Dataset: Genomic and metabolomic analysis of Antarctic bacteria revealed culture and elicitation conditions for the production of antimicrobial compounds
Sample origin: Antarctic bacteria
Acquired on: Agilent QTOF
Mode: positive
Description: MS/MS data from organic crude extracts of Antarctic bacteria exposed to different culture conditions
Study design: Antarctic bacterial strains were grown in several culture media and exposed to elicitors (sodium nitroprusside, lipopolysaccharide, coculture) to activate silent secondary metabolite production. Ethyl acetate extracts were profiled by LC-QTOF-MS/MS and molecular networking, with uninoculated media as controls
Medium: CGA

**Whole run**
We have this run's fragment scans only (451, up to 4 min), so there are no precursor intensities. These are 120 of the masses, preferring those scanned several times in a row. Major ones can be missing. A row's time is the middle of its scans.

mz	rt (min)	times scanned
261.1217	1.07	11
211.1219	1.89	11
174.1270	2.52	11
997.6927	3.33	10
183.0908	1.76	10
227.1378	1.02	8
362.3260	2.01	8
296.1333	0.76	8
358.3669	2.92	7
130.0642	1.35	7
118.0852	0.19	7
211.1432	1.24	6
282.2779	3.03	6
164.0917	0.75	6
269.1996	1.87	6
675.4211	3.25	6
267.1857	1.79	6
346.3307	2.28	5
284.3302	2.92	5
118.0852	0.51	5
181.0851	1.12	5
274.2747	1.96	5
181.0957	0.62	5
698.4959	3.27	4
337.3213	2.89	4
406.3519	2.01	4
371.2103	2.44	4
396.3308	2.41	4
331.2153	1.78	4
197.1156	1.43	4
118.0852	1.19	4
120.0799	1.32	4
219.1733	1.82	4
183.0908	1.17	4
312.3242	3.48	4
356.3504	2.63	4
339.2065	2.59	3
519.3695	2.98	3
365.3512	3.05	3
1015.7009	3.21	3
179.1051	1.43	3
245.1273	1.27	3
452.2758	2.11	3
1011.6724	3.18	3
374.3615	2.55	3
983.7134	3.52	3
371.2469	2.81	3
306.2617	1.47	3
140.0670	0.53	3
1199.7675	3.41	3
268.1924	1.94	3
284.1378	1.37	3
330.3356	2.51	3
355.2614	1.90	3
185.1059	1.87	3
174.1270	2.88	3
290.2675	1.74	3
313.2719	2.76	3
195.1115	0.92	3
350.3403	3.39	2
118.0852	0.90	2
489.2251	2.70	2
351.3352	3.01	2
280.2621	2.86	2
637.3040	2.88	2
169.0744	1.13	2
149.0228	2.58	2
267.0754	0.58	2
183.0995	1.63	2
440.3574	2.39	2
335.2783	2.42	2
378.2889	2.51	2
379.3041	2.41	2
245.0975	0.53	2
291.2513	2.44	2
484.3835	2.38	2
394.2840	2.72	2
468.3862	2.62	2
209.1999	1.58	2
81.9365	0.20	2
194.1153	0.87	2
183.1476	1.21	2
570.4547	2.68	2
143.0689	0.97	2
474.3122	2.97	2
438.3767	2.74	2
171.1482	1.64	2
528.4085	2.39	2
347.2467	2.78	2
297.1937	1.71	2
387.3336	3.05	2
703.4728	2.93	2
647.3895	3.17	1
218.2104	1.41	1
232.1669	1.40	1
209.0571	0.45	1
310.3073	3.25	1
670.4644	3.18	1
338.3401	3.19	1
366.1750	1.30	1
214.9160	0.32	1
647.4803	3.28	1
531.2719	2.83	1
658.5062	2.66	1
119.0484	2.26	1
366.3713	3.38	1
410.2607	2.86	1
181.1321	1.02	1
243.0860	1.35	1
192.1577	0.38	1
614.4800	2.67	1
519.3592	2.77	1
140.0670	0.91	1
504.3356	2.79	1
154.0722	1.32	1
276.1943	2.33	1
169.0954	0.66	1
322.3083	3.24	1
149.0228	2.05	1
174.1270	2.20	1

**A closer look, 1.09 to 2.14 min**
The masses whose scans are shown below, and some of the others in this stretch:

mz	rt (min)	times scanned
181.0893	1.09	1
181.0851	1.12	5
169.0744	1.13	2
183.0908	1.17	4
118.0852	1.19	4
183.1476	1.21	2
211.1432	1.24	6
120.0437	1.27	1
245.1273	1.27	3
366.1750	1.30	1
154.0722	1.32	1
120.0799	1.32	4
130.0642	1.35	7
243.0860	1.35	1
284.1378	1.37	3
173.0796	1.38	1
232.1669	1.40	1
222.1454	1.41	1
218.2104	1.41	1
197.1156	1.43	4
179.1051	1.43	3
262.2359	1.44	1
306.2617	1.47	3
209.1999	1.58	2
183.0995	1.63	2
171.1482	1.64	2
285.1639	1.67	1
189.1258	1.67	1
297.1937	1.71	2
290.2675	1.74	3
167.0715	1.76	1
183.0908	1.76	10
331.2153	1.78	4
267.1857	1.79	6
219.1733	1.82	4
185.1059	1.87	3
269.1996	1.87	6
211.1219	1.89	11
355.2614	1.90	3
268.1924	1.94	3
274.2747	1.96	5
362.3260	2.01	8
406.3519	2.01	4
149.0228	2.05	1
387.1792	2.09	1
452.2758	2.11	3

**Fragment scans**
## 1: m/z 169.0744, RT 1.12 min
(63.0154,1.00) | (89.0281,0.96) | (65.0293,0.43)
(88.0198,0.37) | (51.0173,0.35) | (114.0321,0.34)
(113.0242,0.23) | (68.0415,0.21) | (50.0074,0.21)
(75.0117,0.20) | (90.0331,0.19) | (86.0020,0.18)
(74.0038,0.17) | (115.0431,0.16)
The ion is C11H9N2+. A better scan would help confirm this. Some main peaks are unassigned, so the spectrum may be mixed.

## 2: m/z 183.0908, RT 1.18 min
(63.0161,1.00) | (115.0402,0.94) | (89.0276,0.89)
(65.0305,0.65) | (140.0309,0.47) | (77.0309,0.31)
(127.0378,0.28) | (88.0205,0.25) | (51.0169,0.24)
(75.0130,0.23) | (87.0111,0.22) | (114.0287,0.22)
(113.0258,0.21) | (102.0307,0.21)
Best ion formula, uncertain: C12H11N2+. A better scan would help confirm this. Some main peaks are unassigned, so the spectrum may be mixed.

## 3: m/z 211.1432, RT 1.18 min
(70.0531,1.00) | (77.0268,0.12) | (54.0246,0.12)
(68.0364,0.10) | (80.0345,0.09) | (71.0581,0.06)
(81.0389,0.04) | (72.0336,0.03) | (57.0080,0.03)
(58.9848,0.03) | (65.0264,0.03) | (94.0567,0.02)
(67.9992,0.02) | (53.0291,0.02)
Best ion formula, uncertain: C11H19N2O2+. A better scan would help confirm this.

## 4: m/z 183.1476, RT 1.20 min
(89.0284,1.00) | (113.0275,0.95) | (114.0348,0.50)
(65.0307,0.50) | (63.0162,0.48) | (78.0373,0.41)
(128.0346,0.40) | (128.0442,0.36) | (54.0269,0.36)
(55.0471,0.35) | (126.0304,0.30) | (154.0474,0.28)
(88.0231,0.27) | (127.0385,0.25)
Best ion formula, uncertain: C10H19N2O+. A better scan would help confirm this. Some main peaks are unassigned, so the spectrum may be mixed.

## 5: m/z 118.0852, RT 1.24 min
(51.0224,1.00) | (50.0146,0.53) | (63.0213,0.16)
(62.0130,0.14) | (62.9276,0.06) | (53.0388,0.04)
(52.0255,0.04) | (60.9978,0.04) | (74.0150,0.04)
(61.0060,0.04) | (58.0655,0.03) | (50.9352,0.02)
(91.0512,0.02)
Best ion formula, uncertain: C5H12NO2+. Class: Carboxylic acids and derivatives.
Peak assignments:
- 53.0388 C4H5+
- 51.0224 C4H3+

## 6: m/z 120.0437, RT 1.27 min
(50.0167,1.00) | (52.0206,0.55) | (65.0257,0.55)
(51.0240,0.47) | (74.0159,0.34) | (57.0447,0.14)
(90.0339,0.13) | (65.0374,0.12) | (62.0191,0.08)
Likely formula C7H5NO ([M+H]+, ion C7H6NO+). Some main peaks are unassigned, so the spectrum may be mixed.

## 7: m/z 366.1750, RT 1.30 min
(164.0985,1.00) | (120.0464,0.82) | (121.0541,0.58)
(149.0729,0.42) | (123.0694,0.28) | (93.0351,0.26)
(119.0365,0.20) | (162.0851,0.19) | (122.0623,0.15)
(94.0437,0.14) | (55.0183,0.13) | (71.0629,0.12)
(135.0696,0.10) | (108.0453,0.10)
Best ion formula, uncertain: C16H24N5O5+. A better scan would help confirm this. Some main peaks are unassigned, so the spectrum may be mixed.

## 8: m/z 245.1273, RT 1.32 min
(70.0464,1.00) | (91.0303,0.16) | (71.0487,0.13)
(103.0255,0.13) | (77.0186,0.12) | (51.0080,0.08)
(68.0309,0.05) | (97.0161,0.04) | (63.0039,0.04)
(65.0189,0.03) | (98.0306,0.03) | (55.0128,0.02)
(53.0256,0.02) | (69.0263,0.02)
Best ion formula, uncertain: C14H17N2O2+. A better scan would help confirm this. Some main peaks are unassigned, so the spectrum may be mixed.

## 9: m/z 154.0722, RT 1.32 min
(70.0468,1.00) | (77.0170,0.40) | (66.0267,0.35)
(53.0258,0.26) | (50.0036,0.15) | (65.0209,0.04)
Best ion formula, uncertain: C5H8N5O+. This ion alone may not settle the call. Some main peaks are unassigned, so the spectrum may be mixed.

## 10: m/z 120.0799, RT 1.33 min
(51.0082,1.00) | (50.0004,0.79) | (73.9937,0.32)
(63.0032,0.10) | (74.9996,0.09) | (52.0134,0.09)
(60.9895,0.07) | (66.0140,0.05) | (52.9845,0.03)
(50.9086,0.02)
The ion is C8H10N+. A better scan would help confirm this. Some main peaks are unassigned, so the spectrum may be mixed.

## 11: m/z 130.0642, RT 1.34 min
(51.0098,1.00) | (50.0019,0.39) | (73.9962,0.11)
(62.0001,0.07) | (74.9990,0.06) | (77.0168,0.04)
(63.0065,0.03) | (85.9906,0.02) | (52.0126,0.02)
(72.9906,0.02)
Likely Quinoline, c1ccc2ncccc2c1 (C9H7N, [M+H]+).
Peak assignments:
- 50.0019 C3N+
Ranked candidates for C9H7N [M+H]+:
- 0.74 Quinoline, c1ccc2ncccc2c1
- 0.06 Isoquinoline, c1ccc2cnccc2c1
- 0.20 other

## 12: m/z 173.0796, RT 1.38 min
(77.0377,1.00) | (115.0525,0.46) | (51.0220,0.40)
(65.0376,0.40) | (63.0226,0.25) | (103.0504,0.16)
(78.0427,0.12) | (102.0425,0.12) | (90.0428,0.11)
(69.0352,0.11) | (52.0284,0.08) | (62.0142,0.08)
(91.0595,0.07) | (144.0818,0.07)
Likely formula C8H12O4 ([M+H]+, ion C8H13O4+). A better scan would help confirm this.
Peak assignments:
- 77.0377 C6H5+
- 65.0376 C5H5+
- 63.0226 C5H3+
- 51.0220 C4H3+
Ranked candidates for C8H12O4 [M+H]+:
- 0.21 1,4-Cyclohexanedicarboxylic acid, O=C(O)C1CCC(C(=O)O)CC1
- 0.04 O=C1CC2C(CC(O)C2CO)O1
- 0.03 O=C1CC2C(O)CC(O)C2CO1
- 0.72 other

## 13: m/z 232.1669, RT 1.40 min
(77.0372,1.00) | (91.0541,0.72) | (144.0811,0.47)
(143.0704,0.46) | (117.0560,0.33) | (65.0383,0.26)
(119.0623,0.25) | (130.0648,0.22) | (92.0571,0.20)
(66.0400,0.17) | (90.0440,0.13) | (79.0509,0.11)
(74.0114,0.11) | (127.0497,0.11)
Small ions: 130.0648 C9H8N+. Commonly read as 130.0648 (indole methylene), though other structures fit. Tentative formulas, best first: C15H22NO+ 0.30.

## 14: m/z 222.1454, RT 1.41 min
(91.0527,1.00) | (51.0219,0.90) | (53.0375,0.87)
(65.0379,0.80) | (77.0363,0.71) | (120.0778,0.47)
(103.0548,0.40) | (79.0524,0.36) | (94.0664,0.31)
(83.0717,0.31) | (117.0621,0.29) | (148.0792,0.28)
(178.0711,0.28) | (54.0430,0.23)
Not annotated.

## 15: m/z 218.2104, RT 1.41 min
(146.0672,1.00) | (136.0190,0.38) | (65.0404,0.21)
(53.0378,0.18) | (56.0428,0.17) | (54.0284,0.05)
Best ion formula, uncertain: C12H28NO2+. Some main peaks are unassigned, so the spectrum may be mixed.

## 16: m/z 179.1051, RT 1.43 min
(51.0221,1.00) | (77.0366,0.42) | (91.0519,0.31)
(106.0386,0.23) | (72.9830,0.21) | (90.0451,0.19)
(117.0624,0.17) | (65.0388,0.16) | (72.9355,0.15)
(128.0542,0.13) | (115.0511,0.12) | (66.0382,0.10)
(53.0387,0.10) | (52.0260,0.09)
The ion is C11H15O2+. A better scan would help confirm this. Some main peaks are unassigned, so the spectrum may be mixed.

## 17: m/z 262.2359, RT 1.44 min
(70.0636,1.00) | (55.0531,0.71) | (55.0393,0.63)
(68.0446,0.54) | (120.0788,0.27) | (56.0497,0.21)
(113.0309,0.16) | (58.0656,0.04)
Likely formula C14H31NO3 ([M+H]+, ion C14H32NO3+).
Peak assignments:
- 70.0636 C4H8N+
- 58.0656 C3H8N+
- 56.0497 C3H6N+
- 55.0531 C4H7+

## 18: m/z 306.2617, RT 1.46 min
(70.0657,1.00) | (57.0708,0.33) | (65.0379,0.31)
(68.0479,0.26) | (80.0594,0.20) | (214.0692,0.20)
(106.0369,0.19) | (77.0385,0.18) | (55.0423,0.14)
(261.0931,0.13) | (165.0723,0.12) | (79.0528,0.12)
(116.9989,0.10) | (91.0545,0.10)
The ion is C16H36NO4+. A better scan would help confirm this.
Peak assignments:
- 91.0545 C7H7+
- 79.0528 C6H7+
- 77.0385 C6H5+
- 70.0657 C4H8N+
- 68.0479 C4H6N+
- 65.0379 C5H5+
- 57.0708 C4H9+

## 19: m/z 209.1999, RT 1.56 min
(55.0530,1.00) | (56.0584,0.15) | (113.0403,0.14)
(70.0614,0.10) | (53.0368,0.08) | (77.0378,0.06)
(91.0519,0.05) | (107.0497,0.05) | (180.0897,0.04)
The ion is C13H25N2+. A better scan would help confirm this.
Peak assignments:
- 77.0378 C6H5+
- 55.0530 C4H7+
- 53.0368 C4H5+

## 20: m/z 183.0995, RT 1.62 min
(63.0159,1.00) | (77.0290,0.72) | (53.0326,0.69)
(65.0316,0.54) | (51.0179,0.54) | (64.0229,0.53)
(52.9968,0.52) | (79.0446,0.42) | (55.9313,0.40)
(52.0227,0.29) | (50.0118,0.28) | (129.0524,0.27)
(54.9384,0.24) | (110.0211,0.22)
The ion is C10H15O3+. A better scan would help confirm this. Some main peaks are unassigned, so the spectrum may be mixed.

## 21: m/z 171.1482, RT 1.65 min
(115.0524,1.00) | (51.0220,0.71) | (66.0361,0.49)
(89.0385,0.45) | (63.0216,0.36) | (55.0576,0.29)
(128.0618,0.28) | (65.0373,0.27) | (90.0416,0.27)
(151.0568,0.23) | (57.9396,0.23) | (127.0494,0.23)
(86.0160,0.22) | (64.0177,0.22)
Best ion formula, uncertain: C9H19N2O+. A better scan would help confirm this. Some main peaks are unassigned, so the spectrum may be mixed.

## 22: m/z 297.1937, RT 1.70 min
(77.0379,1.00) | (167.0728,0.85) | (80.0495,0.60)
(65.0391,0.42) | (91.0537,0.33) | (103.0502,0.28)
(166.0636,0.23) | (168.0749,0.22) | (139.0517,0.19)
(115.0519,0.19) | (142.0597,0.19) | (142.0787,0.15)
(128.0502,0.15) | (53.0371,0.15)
Likely formula C19H24N2O ([M+H]+, ion C19H25N2O+).
Peak assignments:
- 166.0636 C12H8N+
- 128.0502 C9H6N+
- 91.0537 C7H7+
- 80.0495 C5H6N+
- 77.0379 C6H5+
- 65.0391 C5H5+
- 53.0371 C4H5+

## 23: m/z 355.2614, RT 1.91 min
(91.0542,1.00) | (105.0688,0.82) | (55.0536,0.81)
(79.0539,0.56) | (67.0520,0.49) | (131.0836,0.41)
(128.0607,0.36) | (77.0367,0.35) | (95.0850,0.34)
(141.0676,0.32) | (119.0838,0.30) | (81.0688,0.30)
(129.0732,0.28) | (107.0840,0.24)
The ion is C24H35O2+. This ion alone may not settle the call.
Peak assignments:
- 131.0836 C10H11+
- 119.0838 C9H11+
- 107.0840 C8H11+
- 105.0688 C8H9+
- 95.0850 C7H11+
- 91.0542 C7H7+
- 81.0688 C6H9+
- 79.0539 C6H7+
- 77.0367 C6H5+
- 55.0536 C4H7+

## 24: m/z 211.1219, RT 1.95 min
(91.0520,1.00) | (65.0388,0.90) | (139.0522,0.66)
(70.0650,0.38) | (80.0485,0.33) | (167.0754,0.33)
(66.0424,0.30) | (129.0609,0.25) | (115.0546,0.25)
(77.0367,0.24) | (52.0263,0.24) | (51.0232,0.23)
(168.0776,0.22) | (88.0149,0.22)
Likely formula C14H14N2 ([M+H]+, ion C14H15N2+). A better scan would help confirm this.
Peak assignments:
- 139.0522 C11H7+
- 115.0546 C9H7+
- 80.0485 C5H6N+
- 77.0367 C6H5+
- 70.0650 C4H8N+
- 65.0388 C5H5+
- 51.0232 C4H3+

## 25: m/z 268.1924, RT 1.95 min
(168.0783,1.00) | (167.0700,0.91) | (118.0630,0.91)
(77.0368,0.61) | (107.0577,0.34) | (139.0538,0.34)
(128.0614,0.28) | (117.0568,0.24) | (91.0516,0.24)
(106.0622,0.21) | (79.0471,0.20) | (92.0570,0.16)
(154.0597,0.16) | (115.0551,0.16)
Tentative formulas, best first: C15H26NO3+ 0.22.

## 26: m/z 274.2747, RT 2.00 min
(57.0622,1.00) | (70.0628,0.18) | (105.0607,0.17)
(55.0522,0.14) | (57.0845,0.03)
The ion is C16H36NO2+. A better scan would help confirm this. Some main peaks are unassigned, so the spectrum may be mixed.

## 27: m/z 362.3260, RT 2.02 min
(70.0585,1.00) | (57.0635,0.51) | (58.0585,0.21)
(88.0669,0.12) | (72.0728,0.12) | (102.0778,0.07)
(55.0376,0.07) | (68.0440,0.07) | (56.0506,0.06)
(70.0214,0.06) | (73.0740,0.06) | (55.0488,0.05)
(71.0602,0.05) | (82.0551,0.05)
Best ion formula, uncertain: C20H44NO4+. A better scan would help confirm this. Some main peaks are unassigned, so the spectrum may be mixed.

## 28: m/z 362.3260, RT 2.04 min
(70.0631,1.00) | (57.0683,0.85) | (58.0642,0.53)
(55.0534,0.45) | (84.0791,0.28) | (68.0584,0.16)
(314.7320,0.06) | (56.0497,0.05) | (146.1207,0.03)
Likely formula C20H43NO4 ([M+H]+, ion C20H44NO4+).
Peak assignments:
- 84.0791 C5H10N+
- 58.0642 C3H8N+
- 57.0683 C4H9+
- 56.0497 C3H6N+
- 55.0534 C4H7+
Ranked candidates for C20H43NO4 [M+H]+:
- 0.12 CCCCCCCCCCCCN(CCOCCO)CCOCCO
- 0.88 other

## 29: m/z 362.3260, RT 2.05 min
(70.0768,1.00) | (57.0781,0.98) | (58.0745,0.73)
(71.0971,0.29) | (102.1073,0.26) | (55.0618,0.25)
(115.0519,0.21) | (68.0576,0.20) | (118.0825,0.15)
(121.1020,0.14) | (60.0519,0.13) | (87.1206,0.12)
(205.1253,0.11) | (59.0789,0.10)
Best ion formula, uncertain: C20H44NO4+. A better scan would help confirm this. Some main peaks are unassigned, so the spectrum may be mixed.

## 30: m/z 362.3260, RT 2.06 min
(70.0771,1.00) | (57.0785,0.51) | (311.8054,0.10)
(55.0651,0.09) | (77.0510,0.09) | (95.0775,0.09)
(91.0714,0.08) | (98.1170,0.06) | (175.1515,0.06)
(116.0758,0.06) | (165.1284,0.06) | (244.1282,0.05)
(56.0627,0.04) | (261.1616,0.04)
Best ion formula, uncertain: C20H44NO4+. A better scan would help confirm this.
Peak assignments:
- 165.1284 C11H17O+

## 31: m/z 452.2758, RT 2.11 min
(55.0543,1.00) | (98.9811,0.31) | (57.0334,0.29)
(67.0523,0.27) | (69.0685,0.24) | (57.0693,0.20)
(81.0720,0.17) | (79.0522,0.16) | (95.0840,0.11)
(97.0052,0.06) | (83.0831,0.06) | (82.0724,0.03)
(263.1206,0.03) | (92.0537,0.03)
Small ions: 69.0685 C5H9+, 57.0693 C4H9+, 57.0334 C3H5O+, 55.0543 C4H7+.

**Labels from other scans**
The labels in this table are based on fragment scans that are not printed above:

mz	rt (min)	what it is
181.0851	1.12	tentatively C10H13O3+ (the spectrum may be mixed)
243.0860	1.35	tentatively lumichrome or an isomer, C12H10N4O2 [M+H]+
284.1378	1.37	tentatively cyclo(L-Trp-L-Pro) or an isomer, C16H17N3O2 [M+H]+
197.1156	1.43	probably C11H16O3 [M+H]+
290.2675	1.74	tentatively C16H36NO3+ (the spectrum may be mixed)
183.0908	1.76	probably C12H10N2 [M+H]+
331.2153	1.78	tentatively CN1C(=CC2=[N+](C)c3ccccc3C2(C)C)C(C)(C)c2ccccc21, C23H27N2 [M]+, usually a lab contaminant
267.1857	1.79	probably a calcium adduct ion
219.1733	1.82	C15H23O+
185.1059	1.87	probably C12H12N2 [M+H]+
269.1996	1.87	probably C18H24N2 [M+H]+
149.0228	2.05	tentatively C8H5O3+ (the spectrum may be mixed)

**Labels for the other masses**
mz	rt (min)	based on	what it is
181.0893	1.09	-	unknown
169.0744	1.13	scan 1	probably C11H9N2+ (the spectrum may be mixed)
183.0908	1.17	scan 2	tentatively C12H11N2+ (the spectrum may be mixed)
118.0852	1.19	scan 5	tentatively C5H12NO2+
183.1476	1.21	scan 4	tentatively C10H19N2O+ (the spectrum may be mixed)
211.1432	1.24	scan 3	tentatively C11H19N2O2+
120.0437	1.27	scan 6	probably C7H5NO [M+H]+ (the spectrum may be mixed)
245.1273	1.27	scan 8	tentatively C14H17N2O2+ (the spectrum may be mixed)
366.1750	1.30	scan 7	tentatively C16H24N5O5+ (the spectrum may be mixed)
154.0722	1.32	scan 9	tentatively C5H8N5O+ (the spectrum may be mixed)
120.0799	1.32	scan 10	probably C8H10N+ (the spectrum may be mixed)
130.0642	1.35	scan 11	likely Quinoline, C9H7N [M+H]+
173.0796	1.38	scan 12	probably C8H12O4 [M+H]+
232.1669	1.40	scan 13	unknown
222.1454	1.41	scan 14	unknown
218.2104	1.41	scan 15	tentatively C12H28NO2+ (the spectrum may be mixed)
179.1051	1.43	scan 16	probably C11H15O2+ (the spectrum may be mixed)
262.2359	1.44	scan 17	probably C14H31NO3 [M+H]+
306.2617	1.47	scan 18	probably C16H36NO4+
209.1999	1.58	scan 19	probably C13H25N2+
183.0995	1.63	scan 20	probably C10H15O3+ (the spectrum may be mixed)
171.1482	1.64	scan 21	tentatively C9H19N2O+ (the spectrum may be mixed)
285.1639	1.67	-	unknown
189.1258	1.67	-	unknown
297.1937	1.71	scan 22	probably C19H24N2O [M+H]+
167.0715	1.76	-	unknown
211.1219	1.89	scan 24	probably C14H14N2 [M+H]+
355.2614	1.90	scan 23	probably C24H35O2+
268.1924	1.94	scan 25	unknown
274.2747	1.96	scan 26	probably C16H36NO2+ (the spectrum may be mixed)
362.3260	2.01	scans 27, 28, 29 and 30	probably C20H43NO4 [M+H]+
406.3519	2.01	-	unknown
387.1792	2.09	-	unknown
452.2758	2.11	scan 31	unknown